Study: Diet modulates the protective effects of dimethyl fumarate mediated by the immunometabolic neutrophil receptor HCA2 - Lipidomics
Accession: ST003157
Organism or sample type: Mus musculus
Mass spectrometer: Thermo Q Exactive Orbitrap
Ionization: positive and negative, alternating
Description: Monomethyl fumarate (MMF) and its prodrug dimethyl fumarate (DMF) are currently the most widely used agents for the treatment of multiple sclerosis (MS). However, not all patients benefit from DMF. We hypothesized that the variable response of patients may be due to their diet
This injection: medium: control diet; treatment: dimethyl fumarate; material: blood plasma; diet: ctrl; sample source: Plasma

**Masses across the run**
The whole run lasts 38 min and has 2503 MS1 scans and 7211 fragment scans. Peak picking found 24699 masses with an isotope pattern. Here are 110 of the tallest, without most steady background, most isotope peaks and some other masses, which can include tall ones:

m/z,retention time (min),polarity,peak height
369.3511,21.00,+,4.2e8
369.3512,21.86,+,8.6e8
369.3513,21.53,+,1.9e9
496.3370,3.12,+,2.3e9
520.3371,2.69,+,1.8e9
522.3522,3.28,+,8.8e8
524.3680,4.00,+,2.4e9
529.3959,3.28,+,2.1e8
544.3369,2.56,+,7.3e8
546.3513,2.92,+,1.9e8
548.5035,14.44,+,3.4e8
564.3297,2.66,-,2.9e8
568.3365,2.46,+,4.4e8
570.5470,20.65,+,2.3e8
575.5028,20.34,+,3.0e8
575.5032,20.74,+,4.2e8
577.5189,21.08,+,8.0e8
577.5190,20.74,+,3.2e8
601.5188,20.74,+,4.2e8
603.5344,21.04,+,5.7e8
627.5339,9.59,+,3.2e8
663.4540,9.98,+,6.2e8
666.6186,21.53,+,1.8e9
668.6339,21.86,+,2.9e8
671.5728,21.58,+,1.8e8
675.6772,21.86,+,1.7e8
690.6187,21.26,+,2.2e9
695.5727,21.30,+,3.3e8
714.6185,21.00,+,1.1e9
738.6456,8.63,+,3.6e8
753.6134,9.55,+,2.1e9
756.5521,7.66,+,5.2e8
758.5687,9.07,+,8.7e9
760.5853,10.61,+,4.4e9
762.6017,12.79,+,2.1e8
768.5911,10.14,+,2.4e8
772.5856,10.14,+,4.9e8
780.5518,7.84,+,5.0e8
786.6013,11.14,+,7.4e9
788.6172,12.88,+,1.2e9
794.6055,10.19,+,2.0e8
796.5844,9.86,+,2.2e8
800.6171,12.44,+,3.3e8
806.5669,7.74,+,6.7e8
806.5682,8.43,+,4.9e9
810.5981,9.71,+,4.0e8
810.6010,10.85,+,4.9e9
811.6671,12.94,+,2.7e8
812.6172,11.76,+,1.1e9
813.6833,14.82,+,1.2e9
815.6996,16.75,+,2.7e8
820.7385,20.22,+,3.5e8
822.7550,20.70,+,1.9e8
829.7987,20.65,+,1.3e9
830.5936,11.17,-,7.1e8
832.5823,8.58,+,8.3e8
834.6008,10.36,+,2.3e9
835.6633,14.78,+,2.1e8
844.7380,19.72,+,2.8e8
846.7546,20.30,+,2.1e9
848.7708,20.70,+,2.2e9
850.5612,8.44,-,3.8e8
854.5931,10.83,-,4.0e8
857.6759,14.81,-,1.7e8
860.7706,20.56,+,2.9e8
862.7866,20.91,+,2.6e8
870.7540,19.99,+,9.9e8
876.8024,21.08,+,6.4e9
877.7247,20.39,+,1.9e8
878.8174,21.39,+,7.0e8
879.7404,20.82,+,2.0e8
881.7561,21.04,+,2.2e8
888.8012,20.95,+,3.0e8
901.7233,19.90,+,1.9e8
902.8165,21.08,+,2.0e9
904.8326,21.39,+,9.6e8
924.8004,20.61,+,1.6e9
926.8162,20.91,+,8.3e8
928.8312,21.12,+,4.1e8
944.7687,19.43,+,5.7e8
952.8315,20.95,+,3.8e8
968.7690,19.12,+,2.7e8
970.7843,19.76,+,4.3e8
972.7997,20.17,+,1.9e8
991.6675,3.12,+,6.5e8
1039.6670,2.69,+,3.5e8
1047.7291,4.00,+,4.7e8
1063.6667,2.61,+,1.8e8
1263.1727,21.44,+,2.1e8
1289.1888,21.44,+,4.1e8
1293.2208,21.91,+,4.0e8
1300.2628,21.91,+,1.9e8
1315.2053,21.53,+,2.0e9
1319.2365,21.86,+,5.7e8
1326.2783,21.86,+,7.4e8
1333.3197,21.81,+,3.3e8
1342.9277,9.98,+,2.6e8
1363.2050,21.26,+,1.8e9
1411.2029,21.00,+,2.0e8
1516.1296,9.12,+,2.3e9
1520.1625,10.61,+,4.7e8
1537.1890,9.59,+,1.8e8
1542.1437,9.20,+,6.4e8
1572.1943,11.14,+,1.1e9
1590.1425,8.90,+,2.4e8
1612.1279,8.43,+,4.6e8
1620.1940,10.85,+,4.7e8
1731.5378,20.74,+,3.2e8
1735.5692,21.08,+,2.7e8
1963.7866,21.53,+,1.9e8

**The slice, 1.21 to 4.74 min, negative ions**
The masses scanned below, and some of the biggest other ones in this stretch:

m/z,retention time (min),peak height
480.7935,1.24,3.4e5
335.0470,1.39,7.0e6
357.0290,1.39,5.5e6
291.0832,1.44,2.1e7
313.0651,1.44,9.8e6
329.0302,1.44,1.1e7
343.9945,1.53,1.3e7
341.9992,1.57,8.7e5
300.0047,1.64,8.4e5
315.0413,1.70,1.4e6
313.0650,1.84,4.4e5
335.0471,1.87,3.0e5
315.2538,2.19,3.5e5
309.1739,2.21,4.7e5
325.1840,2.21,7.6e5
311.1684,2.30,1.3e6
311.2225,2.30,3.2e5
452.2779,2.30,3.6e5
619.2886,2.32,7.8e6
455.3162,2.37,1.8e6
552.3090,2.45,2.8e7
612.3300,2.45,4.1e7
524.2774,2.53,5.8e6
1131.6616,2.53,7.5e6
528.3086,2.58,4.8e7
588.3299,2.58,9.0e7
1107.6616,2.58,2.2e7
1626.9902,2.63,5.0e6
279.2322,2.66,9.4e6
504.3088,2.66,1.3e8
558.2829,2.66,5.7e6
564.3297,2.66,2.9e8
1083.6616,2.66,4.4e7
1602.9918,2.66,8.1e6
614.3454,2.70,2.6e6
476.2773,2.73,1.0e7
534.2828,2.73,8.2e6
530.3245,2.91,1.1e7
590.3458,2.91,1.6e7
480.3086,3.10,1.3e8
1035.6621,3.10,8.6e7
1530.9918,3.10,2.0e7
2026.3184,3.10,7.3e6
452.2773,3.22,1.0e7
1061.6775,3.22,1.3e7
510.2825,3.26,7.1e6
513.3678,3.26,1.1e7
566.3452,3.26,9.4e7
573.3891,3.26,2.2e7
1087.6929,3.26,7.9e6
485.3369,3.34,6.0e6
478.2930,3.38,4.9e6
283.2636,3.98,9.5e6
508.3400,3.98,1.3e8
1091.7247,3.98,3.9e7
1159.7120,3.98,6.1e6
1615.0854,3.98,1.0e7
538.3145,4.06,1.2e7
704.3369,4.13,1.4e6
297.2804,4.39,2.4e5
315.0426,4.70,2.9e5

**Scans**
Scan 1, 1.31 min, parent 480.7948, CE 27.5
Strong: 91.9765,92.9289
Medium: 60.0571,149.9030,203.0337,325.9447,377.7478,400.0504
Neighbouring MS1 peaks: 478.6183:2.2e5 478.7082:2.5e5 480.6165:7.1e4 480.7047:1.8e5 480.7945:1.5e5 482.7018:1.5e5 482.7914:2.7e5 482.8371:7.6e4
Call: Likely inorganic or metal-containing ion. (p = 0.65) The spectrum may be mixed.

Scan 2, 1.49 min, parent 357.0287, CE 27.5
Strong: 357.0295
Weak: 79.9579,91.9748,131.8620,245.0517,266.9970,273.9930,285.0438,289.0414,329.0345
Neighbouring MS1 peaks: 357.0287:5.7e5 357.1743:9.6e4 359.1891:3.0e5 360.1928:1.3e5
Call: Mass differences fit CO to 329.0345. Tentative formulas, best first: C14H13O9S- 0.80. Top candidate: [M-H]- of C14H14O9S. Under C14H13O9S-: assigned ions: 329.0345 C13H13O8S-, 285.0438 C12H13O6S-, 266.9970 C11H7O6S-. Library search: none.

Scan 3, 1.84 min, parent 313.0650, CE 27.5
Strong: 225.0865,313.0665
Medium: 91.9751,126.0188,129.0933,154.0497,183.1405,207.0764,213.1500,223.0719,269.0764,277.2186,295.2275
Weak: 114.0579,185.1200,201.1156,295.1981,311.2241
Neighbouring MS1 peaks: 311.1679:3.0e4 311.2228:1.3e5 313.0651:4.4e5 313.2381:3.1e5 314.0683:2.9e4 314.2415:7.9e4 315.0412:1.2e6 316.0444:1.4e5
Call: [M+Na-2H]- of C10H16N2O8, probably EDTA, O=C(O)CN(CCN(CC(=O)O)CC(=O)O)CC(=O)O. (p = 0.85). Likely class: Carboxylic acids and derivatives. This ion alone may not settle the call.
Fragment ions:
126.0188 = C3H5NNaO3-
129.0933 = C7H13O2-
154.0497 = C5H9NNaO3-
207.0764 = C8H12N2NaO3-
225.0865 = C8H14N2NaO4- loss of C2O4
269.0764 = C9H14N2NaO6- loss of CO2
313.0665 = precursor

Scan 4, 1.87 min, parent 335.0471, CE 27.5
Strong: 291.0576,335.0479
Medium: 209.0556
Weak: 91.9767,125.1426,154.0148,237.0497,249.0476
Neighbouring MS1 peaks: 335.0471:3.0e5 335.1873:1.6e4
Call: Mass differences fit CO2 to 291.0576. By mass alone: 154.0148 C6H4NO4-. Tentative formulas, best first: C9H11N4O10- 0.14. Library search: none.

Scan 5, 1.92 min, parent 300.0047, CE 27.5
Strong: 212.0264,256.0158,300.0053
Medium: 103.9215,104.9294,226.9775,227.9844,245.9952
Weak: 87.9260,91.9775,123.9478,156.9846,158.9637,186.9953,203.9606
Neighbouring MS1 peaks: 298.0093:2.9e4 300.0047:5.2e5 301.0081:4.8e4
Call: Likely inorganic or metal-containing ion. (p = 0.80)

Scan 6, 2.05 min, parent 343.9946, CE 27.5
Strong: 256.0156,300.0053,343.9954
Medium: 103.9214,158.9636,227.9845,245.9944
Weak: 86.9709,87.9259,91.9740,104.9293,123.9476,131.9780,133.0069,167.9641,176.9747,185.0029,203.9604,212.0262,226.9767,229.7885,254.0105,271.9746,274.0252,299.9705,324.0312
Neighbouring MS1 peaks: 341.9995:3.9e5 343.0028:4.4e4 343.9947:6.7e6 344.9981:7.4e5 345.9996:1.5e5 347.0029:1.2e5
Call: Mass differences fit CO2 to 300.0053. No confident formula. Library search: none.

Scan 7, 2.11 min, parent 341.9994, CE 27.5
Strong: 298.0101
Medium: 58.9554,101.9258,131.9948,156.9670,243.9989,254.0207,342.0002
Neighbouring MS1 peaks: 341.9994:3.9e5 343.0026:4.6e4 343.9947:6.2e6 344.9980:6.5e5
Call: Mass differences fit CO2 to 298.0101. Tentative formulas, best first: C13H13BrNO5- 0.11. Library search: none.

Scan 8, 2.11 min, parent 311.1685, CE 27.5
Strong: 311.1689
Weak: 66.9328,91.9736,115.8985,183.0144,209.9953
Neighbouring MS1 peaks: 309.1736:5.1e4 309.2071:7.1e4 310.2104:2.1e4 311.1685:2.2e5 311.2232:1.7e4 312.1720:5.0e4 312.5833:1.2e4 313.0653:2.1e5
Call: Ion formula C17H27O3S-; adduct and structure open. This scan alone may not settle the call.

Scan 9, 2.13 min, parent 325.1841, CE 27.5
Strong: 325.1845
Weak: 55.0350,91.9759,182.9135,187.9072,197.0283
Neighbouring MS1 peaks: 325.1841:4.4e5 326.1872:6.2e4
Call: Ion C18H29O3S-, likely [M-H]- of C18H30O3S; structure open.

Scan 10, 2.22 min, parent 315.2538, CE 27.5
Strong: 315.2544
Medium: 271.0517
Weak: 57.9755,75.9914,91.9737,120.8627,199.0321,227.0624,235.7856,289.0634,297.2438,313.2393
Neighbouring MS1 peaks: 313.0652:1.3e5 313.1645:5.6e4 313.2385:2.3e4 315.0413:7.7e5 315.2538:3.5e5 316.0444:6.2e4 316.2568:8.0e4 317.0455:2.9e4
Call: Ion C18H35O4-, likely [M-H]- of C18H36O4; structure open. The spectrum may be mixed.

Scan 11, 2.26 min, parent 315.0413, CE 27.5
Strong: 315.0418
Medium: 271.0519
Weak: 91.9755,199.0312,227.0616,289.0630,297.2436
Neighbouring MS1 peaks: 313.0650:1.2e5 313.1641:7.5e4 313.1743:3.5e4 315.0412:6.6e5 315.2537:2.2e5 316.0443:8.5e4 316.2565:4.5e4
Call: Ion C18H7N2O4-, likely [M-H]- of C18H8N2O4; structure open. This scan alone may not settle the call. (p = 0.73).
Chance of each structure for C18H8N2O4 [M-H]-:
0.07 9-(dicyanomethylidene)fluorene-2,7-dicarboxylic acid, N#CC(C#N)=C1c2cc(C(=O)O)ccc2-c2ccc(C(=O)O)cc21
0.03 O=C1NC(=O)c2c3ccccc3c3c4c(ccc1c24)C(=O)NC3=O (in silico)
0.90 not listed

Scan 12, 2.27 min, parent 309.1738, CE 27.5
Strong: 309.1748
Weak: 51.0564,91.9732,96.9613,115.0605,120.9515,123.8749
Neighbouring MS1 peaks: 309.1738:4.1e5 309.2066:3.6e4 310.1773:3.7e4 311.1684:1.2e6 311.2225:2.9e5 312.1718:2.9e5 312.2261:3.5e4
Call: Ion C14H29O5S-, likely [M-H]- of C14H30O5S; structure open. (p = 0.83). Likely class: Organic sulfuric acids and derivatives. This scan alone may not settle the call.
Fragment ions:
96.9613 = HO4S-
309.1748 = precursor
Chance of each structure for C14H30O5S [M-H]-:
0.08 C12-ae1s (tentative), CCCCCCCCCCCCOCCOS(=O)(=O)O
0.08 O=S(=O)(O)OCCCCCCCCCCCCCCO (in silico)
0.07 2-hydroxytetradecyl hydrogen sulfate, CCCCCCCCCCCCC(O)COS(=O)(=O)O
0.77 not listed

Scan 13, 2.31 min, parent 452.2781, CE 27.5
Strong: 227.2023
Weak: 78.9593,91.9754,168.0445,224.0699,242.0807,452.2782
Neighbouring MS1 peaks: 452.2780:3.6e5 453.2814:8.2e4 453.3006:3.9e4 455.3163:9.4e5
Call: Ion C21H43NO7P-, likely [M-H]- of C21H44NO7P; structure open. (p = 0.98). Likely class: Glycerophospholipids.
Fragment ions:
224.0699 = C7H15NO5P-
227.2023 = C14H27O2-
452.2782 = precursor

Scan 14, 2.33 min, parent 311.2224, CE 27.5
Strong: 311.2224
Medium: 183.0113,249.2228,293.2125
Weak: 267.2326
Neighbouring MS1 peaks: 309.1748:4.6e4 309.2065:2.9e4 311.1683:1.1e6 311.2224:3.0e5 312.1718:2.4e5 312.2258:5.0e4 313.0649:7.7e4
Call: Tentatively the lipid FA 18:2;O2 (C18H32O4, [M-H]-). (p = 0.50) The spectrum may be mixed.
Fragment ions:
249.2228 = C17H29O- loss of CH2O3
267.2326 = C17H31O2- loss of CO2
293.2125 = C18H29O3- loss of H2O
311.2224 = precursor

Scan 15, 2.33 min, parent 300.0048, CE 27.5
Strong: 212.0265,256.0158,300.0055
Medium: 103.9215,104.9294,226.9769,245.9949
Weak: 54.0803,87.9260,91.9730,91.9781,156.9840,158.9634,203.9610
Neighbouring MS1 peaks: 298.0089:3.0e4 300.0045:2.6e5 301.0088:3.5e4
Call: Likely inorganic or metal-containing ion. (p = 0.80)

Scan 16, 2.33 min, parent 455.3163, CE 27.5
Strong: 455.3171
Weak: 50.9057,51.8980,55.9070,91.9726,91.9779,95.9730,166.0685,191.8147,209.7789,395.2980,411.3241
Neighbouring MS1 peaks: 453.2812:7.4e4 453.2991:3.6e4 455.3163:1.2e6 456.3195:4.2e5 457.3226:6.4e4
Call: Best ion formula, uncertain: C29H43O4-.

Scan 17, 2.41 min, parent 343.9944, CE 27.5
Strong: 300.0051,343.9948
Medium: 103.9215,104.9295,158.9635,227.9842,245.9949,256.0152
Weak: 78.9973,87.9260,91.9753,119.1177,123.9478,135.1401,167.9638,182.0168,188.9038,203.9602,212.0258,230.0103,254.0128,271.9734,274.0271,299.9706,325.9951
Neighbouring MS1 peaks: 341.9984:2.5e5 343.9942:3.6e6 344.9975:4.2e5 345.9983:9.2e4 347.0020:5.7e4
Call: Mass differences fit CO2 to 300.0051. Tentative formulas, best first: C8H12NO10P2- 0.49. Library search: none.

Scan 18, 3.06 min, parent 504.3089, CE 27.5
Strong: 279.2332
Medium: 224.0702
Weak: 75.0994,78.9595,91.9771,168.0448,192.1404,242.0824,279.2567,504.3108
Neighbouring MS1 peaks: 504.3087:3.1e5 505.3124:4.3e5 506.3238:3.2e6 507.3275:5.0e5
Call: No confident formula. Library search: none.

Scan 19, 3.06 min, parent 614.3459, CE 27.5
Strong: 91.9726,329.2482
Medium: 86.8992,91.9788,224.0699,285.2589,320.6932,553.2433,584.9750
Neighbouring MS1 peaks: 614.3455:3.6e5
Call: Tentatively the lipid LPC 22:5 (C30H52NO7P, [M+HCOO]-). Some main peaks are unassigned, so the spectrum may be mixed.

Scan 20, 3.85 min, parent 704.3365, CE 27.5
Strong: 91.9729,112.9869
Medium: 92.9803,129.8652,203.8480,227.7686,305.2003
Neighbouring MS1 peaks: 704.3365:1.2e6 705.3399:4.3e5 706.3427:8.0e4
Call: Tentative formulas, best first: C42H49F3NO3S- 0.83. Top candidate: [M-H]- of C42H50F3NO3S. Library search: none.

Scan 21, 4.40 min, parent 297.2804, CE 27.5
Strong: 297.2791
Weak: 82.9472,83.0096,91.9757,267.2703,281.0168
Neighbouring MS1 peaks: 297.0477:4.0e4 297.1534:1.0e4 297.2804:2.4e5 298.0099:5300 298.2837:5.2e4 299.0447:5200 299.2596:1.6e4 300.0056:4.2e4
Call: Best ion formula, uncertain: C19H37O2-.

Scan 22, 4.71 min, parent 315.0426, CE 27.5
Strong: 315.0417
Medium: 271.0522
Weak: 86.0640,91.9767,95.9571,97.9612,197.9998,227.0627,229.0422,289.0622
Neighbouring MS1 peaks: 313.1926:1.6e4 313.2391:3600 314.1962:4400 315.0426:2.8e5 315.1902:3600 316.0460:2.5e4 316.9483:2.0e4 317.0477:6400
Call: Mass differences fit CO2 to 271.0522, C3H2O3 to 229.0422. No confident formula. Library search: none.

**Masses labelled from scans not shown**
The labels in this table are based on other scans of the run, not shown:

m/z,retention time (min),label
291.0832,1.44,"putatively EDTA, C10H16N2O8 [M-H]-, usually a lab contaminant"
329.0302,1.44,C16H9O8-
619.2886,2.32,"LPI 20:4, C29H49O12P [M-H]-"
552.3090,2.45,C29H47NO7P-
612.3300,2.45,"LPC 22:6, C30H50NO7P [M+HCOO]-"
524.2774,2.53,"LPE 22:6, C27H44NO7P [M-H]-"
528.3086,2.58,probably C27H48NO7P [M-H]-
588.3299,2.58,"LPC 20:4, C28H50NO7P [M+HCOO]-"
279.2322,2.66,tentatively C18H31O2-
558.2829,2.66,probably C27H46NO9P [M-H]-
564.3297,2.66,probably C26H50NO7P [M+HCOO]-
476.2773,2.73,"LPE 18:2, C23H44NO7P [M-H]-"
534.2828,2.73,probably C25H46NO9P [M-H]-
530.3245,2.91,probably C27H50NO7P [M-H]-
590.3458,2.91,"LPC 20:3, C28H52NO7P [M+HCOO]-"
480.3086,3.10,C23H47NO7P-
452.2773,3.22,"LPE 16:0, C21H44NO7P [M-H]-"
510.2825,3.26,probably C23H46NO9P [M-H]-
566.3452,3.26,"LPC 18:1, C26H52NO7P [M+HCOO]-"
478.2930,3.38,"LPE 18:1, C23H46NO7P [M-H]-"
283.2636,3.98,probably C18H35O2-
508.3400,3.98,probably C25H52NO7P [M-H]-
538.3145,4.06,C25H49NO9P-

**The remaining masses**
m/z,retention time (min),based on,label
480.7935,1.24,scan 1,probably an inorganic or metal-containing ion
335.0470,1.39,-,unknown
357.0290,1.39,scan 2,unknown
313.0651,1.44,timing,"probably [M+Na-2H]- of the molecule that gives 291.0832 (putatively EDTA), usually a lab contaminant"
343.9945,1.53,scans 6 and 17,unknown
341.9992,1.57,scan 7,unknown
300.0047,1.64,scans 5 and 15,probably an inorganic or metal-containing ion
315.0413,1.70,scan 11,probably C18H8N2O4 [M-H]-
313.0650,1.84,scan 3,"likely EDTA, C10H16N2O8 [M+Na-2H]-, usually a lab contaminant"
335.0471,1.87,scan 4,unknown
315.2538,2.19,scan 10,probably C18H36O4 [M-H]- (the spectrum may be mixed)
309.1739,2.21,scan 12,probably C14H30O5S [M-H]-
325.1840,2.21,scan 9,probably C18H30O3S [M-H]-
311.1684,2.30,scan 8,probably C17H27O3S-
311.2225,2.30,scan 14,"tentatively FA 18:2;O2, C18H32O4 [M-H]- (the spectrum may be mixed)"
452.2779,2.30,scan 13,probably C21H44NO7P [M-H]-
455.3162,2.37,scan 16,tentatively C29H43O4-
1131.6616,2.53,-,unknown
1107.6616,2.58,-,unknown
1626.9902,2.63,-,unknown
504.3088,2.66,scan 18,unknown
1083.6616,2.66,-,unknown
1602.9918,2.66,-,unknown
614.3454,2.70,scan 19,"tentatively LPC 22:5, C30H52NO7P [M+HCOO]- (the spectrum may be mixed)"
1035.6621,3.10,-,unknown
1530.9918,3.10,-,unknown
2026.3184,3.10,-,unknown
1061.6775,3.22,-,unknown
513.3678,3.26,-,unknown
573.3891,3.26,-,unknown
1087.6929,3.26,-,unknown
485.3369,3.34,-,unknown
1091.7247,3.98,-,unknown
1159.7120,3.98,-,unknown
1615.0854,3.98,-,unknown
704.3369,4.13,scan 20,unknown
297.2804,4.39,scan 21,tentatively C19H37O2-
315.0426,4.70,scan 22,unknown

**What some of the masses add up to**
- At 1.44 min, 2 masses probably come from one molecule, putatively EDTA (C10H16N2O8), usually a lab contaminant: 291.0832 [M-H]- and 313.0651 [M+Na-2H]-.